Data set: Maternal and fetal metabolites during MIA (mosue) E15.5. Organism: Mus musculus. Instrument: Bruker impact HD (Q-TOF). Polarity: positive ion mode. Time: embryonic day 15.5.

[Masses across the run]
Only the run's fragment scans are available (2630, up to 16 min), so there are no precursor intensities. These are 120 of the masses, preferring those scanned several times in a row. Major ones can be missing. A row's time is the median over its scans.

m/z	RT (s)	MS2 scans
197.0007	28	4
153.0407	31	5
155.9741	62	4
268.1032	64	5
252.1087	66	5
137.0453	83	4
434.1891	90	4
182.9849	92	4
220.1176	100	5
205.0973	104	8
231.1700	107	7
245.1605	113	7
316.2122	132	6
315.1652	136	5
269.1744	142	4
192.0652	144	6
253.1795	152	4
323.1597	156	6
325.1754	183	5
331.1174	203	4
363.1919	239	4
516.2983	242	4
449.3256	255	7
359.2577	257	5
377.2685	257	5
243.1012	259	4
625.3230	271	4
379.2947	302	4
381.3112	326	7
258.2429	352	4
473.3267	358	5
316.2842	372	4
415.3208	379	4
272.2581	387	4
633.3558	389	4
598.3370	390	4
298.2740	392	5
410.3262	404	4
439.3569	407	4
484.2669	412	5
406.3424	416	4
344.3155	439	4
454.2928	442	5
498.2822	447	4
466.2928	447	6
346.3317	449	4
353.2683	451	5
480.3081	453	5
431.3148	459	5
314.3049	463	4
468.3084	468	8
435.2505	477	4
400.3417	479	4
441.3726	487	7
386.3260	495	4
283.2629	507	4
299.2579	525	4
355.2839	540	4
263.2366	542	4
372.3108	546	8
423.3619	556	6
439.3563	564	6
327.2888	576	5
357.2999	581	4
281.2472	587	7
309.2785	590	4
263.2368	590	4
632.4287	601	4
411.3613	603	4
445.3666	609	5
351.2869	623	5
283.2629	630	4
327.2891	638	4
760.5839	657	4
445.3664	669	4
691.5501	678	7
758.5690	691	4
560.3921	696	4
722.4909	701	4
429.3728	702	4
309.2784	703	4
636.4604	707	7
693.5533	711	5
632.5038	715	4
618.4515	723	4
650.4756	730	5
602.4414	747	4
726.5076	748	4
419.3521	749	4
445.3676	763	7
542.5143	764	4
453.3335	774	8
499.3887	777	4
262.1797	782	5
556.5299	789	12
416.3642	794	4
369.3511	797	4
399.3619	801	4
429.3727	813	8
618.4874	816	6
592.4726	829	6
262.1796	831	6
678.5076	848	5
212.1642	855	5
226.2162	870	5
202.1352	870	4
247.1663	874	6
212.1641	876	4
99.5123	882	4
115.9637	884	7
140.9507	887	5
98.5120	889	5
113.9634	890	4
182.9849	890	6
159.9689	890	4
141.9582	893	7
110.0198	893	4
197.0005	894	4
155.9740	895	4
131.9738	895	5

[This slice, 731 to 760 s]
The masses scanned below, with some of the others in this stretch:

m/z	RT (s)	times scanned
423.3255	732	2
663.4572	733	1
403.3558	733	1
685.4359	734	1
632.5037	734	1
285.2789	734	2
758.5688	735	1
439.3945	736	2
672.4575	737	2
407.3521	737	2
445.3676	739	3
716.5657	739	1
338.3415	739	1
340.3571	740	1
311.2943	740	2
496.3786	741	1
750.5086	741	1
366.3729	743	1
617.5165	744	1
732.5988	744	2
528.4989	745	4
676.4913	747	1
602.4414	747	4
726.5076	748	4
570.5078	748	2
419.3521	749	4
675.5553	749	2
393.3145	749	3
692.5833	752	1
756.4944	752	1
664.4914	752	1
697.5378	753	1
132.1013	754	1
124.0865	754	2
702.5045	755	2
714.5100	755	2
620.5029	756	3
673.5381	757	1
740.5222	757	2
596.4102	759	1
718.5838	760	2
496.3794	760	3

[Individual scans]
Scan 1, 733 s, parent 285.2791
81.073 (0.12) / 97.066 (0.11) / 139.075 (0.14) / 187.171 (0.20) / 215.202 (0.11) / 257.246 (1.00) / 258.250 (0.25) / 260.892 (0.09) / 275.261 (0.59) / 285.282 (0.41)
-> [M+H]+ of C18H36O2; a weak lead is ethyl hexadecanoate, CCCCCCCCCCCCCCCC(=O)OCC or something close to it.

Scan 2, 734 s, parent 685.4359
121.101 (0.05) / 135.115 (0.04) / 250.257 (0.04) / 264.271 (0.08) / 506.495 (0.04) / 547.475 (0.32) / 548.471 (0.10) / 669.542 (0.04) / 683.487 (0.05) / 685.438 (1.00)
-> Fragments with one fitting formula: 121.101 C9H13+.

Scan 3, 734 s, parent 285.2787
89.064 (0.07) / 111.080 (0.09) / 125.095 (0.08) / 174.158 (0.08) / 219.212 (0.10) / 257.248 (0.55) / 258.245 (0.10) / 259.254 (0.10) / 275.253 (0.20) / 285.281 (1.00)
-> Neutral losses: C2H4 to 257.248.

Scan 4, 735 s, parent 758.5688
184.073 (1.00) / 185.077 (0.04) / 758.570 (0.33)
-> Level 3: PC 34:2 | C42H80NO8P | [M+H]+. Only the total of carbons and double bonds is known.
Peaks: 184.073: C5H15NO4P+; 758.570: precursor

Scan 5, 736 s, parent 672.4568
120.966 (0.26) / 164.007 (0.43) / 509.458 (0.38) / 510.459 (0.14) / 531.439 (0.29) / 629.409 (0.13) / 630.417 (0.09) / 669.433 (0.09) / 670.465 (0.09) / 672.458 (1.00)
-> Probably PE 29:0, C34H68NO8P, as [M+Na]+.

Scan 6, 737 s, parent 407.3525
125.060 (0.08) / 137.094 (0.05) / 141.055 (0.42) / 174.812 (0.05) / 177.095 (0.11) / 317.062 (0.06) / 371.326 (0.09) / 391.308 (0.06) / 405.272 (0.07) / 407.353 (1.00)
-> Fragments with one fitting formula: 141.055 C7H9O3+, 125.060 C7H9O2+.

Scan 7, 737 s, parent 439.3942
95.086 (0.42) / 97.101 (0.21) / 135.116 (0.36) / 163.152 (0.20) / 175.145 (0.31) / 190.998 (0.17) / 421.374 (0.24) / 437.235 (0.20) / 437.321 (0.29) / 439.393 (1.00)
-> Fragments with one fitting formula: 97.101 C7H13+.

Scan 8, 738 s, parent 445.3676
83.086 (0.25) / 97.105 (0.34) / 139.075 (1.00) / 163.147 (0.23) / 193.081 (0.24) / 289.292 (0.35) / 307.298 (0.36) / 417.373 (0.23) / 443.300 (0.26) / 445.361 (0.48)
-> The ion is C29H49O3+.

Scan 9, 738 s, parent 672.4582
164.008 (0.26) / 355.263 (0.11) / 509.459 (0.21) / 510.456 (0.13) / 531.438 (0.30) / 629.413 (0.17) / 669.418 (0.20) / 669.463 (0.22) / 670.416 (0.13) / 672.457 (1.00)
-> The ion is C34H68NNaO8P+. A better scan would help confirm this.

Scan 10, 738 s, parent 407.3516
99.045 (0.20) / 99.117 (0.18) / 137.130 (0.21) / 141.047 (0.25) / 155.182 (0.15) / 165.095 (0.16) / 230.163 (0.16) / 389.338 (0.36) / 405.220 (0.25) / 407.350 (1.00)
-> Fragments with one fitting formula: 99.117 C7H15+.

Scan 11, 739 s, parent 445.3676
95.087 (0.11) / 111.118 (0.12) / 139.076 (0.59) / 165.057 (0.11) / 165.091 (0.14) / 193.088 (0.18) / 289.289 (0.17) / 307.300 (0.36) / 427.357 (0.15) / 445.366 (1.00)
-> The ion is C29H49O3+. A better scan would help confirm this.
Peaks: 139.076: C8H11O2+; 165.091: C10H13O2+; 289.289: C21H37+; 307.300: C21H39O+; 427.357: C29H47O2+ (loss of H2O); 445.366: precursor

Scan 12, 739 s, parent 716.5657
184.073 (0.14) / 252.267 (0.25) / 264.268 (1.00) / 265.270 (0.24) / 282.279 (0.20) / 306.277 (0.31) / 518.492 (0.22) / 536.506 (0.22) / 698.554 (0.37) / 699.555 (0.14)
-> Likely formula C40H77NO9 ([M+H]+, ion C40H78NO9+).
Peaks: 252.267: C17H34N+; 264.268: C18H34N+; 282.279: C18H36NO+; 518.492: C34H64NO2+; 698.554: C40H76NO8+ (loss of H2O)

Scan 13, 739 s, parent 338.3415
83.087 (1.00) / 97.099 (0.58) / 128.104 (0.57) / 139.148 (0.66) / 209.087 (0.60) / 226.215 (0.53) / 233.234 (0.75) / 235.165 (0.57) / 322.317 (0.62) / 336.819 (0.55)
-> Fragments with one fitting formula: 139.148 C10H19+.

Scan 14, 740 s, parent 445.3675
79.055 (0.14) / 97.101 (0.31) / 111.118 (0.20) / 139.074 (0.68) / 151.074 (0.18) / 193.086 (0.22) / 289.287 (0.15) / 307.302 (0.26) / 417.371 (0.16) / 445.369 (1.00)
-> The ion is C29H49O3+. A better scan would help confirm this.

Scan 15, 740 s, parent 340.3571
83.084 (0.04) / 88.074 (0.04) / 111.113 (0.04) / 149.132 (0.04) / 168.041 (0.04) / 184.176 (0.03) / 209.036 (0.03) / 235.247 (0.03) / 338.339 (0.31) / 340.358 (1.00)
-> Unknown.

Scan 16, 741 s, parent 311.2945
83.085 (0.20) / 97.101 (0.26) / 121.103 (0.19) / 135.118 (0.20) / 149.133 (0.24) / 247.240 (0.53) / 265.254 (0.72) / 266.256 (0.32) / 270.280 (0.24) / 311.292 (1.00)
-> The ion is C20H39O2+.

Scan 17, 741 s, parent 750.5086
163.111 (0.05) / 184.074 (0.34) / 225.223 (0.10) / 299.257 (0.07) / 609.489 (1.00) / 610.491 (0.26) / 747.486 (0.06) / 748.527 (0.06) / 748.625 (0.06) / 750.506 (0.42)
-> Neutral losses: C2H8NO4P to 609.489. Fragments with one fitting formula: 163.111 C11H15O+.

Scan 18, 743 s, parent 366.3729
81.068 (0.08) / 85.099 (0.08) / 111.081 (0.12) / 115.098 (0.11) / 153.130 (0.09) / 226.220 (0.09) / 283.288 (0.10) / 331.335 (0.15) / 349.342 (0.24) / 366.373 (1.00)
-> Tentative composition C24H48NO+.

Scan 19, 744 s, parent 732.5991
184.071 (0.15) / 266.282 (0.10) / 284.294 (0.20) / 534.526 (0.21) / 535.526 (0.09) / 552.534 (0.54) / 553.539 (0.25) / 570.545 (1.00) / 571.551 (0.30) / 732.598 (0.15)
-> Likely formula C41H81NO9 ([M+H]+, ion C41H82NO9+). Likely class: Sphingolipids.
Peaks: 284.294: C18H38NO+; 552.534: C35H70NO3+; 570.545: C35H72NO4+; 732.598: precursor

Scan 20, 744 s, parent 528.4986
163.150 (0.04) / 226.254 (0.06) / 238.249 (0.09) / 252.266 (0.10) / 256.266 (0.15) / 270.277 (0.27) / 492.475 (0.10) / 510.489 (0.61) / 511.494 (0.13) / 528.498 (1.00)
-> Tentative composition C32H66NO4+. A better scan would help confirm this.

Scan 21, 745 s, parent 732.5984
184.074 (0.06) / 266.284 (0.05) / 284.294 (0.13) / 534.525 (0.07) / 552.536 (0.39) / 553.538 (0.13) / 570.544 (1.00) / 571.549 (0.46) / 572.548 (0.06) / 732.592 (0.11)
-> Likely formula C41H81NO9 ([M+H]+, ion C41H82NO9+). Likely class: Sphingolipids.
Peaks: 266.284: C18H36N+; 284.294: C18H38NO+; 534.525: C35H68NO2+; 552.536: C35H70NO3+; 570.544: C35H72NO4+; 732.592: precursor

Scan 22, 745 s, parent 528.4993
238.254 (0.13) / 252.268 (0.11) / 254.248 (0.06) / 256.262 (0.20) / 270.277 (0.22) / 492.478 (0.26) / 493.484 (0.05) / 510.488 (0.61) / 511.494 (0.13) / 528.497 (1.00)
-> Likely formula C32H65NO4 ([M+H]+, ion C32H66NO4+). Likely class: Sphingolipids.
Peaks: 252.268: C17H34N+; 254.248: C16H32NO+; 256.262: C16H34NO+; 492.478: C32H62NO2+ (loss of 2 H2O); 510.488: C32H64NO3+ (loss of H2O); 528.497: precursor

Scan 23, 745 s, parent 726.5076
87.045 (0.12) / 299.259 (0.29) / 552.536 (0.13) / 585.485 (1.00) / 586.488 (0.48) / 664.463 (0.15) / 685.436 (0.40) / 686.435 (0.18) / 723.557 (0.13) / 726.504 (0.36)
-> Tentative composition C40H73NO8P+. Likely class: Glycerophospholipids.
Peaks: 87.045: C4H7O2+; 552.536: C35H70NO3+; 585.485: C38H65O4+; 726.504: precursor

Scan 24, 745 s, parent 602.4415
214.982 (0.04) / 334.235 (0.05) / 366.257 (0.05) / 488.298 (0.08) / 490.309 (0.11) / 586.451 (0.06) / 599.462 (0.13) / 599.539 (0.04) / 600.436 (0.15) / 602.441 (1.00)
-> Tentative composition C36H60NO6+. A better scan would help confirm this.

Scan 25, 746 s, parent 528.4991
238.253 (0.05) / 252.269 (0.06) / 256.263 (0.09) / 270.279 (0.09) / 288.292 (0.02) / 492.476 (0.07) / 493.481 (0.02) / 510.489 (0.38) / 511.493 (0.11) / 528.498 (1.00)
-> Likely formula C32H65NO4 ([M+H]+, ion C32H66NO4+). Likely class: Sphingolipids.
Peaks: 238.253: C16H32N+; 252.269: C17H34N+; 256.263: C16H34NO+; 270.279: C17H36NO+; 492.476: C32H62NO2+ (loss of 2 H2O); 510.489: C32H64NO3+ (loss of H2O); 528.498: precursor

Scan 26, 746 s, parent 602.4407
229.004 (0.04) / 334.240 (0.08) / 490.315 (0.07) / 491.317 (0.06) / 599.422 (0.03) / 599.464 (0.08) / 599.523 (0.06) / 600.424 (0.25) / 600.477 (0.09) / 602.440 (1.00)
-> Tentative composition C36H60NO6+.

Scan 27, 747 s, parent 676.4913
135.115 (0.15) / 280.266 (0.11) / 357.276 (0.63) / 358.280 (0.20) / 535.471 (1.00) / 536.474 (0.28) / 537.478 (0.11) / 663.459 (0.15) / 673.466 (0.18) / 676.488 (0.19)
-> PE 31:1, C36H70NO8P, [M+H]+; phosphatidylethanolamine by its class-specific fragments. Sum composition; the individual chains are not resolved.
Peaks: 535.471: C34H63O4+; 676.488: precursor

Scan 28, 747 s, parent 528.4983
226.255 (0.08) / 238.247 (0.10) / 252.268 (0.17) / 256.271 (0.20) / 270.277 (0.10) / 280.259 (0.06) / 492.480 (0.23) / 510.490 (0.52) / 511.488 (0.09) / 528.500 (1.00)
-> Tentative composition C32H66NO4+.

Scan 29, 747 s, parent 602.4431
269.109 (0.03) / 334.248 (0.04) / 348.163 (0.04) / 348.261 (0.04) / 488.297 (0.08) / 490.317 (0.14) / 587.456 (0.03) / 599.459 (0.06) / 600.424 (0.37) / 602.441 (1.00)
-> Tentative composition C36H60NO6+. A better scan would help confirm this.

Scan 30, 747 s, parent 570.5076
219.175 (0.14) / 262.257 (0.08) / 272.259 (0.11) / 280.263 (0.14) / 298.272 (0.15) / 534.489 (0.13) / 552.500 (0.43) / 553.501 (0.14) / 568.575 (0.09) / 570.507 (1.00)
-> Tentative composition C34H68NO5+.

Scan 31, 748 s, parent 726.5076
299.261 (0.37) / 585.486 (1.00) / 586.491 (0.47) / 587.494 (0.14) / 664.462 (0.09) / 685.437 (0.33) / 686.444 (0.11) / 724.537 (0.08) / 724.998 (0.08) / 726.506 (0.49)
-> Tentative composition C40H73NO8P+.

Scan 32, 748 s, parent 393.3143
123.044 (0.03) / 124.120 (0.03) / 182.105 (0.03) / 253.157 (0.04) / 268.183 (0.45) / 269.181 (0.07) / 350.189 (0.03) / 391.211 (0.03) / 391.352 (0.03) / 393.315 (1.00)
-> Tentative composition C28H41O+. The call may need more than this one scan.
Peaks: 268.183: C19H24O+•; 393.315: precursor
Candidates for C28H40O [M+H]+, with the chance of each: Ergosta-4,6,8(14),22-tetraen-3-one, CC(C)C(C)C=CC(C)C1CCC2=C3C=CC4=CC(=O)CCC4(C)C3CCC21C 22%; something else 78%

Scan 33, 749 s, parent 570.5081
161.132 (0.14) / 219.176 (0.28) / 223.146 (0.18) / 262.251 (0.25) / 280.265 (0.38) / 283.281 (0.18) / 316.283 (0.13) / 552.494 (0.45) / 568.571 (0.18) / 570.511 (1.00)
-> Tentative composition C34H68NO5+.

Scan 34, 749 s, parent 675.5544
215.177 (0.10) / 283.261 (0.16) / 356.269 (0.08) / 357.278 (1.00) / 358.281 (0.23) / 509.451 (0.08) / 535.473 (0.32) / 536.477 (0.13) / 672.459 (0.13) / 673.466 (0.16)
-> Likely formula C42H74O6 ([M+H]+, ion C42H75O6+). A better scan would help confirm this.
Peaks: 357.278: C24H37O2+; 535.473: C34H63O4+
Candidates for C42H74O6 [M+H]+, with the chance of each: CCCCCCC(O)CCCCCCCCCCC(=O)OC1CCC2(C)C(CCC3C2CC(O)C2(C)C(C(C)CCC(=O)O)CCC32)C1 (in silico) 7%; CCCCCCC(O)CCCCCCCCCCC(=O)OC1CCC2(C)C(C1)CC(O)C1C2CCC2(C)C(C(C)CCC(=O)O)CCC12 (in silico) 5%; something else 88%

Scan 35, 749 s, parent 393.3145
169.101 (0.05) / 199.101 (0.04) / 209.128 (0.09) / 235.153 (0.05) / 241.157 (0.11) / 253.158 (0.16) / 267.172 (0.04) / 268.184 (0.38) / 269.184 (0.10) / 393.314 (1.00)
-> Fragments with one fitting formula: 169.101 C13H13+.

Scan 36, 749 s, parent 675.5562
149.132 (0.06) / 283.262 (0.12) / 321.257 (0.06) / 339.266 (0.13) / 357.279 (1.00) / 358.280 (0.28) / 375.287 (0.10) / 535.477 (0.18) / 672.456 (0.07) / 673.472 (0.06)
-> Likely formula C42H74O6 ([M+H]+, ion C42H75O6+).
Peaks: 149.132: C11H17+; 283.262: C18H35O2+; 321.257: C24H33+; 357.279: C24H37O2+
Candidates for C42H74O6 [M+H]+, with the chance of each: CCCCCCC(O)CCCCCCCCCCC(=O)OC1CCC2(C)C(CCC3C2CC(O)C2(C)C(C(C)CCC(=O)O)CCC32)C1 (in silico) 8%; CCCCCCC(O)CCCCCCCCCCC(=O)OC1CCC2(C)C(C1)CC(O)C1C2CCC2(C)C(C(C)CCC(=O)O)CCC12 (in silico) 6%; something else 86%

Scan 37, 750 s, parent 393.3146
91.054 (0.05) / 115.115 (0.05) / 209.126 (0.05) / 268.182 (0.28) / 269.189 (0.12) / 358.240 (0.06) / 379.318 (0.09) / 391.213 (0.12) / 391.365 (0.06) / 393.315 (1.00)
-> Tentative composition C28H41O+.

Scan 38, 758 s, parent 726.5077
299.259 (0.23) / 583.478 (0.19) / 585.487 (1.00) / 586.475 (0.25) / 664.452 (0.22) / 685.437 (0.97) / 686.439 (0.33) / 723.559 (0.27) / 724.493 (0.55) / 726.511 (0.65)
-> phosphatidylethanolamine; PE 35:4; C40H72NO8P; [M+H]+.
Peaks: 299.259: C21H33N+•; 585.487: C38H65O4+; 726.511: precursor

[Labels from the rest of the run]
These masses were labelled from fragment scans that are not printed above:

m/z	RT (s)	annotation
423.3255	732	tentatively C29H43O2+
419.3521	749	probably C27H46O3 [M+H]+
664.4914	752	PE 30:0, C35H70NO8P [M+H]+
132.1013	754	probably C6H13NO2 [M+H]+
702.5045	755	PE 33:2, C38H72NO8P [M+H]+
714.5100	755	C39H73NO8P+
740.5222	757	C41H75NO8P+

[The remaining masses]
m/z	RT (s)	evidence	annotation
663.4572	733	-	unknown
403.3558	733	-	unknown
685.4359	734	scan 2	unknown
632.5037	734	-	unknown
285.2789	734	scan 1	tentatively ethyl hexadecanoate or an isomer, C18H36O2 [M+H]+
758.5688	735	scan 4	PC 34:2, C42H80NO8P [M+H]+
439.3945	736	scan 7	unknown
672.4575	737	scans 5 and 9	likely PE 29:0, C34H68NO8P [M+Na]+
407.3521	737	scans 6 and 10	unknown
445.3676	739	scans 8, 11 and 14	probably C29H49O3+
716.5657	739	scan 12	probably C40H77NO9 [M+H]+
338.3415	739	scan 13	unknown
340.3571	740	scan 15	unknown
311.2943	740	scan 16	probably C20H39O2+
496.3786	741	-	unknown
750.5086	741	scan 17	unknown
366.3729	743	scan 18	tentatively C24H48NO+
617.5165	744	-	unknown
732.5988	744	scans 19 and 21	probably C41H81NO9 [M+H]+
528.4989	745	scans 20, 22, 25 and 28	probably C32H65NO4 [M+H]+
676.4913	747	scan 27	PE 31:1, C36H70NO8P [M+H]+
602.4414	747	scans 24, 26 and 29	tentatively C36H60NO6+
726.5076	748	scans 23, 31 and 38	PE 35:4, C40H72NO8P [M+H]+
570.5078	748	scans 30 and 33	tentatively C34H68NO5+
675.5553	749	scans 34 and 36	probably C42H74O6 [M+H]+
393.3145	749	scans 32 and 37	tentatively C28H41O+
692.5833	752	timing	probably [M+NH4]+ of the molecule that gives 675.5553 (C42H74O6)
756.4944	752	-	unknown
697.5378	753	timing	probably [M+Na]+ of the molecule that gives 675.5553 (C42H74O6)
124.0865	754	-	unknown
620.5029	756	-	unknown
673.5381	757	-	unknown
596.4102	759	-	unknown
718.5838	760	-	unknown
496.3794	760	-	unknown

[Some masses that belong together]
- At 749 s, 3 masses probably come from one molecule, C42H74O6: 675.5553 [M+H]+, 697.5378 [M+Na]+ and 692.5833 [M+NH4]+.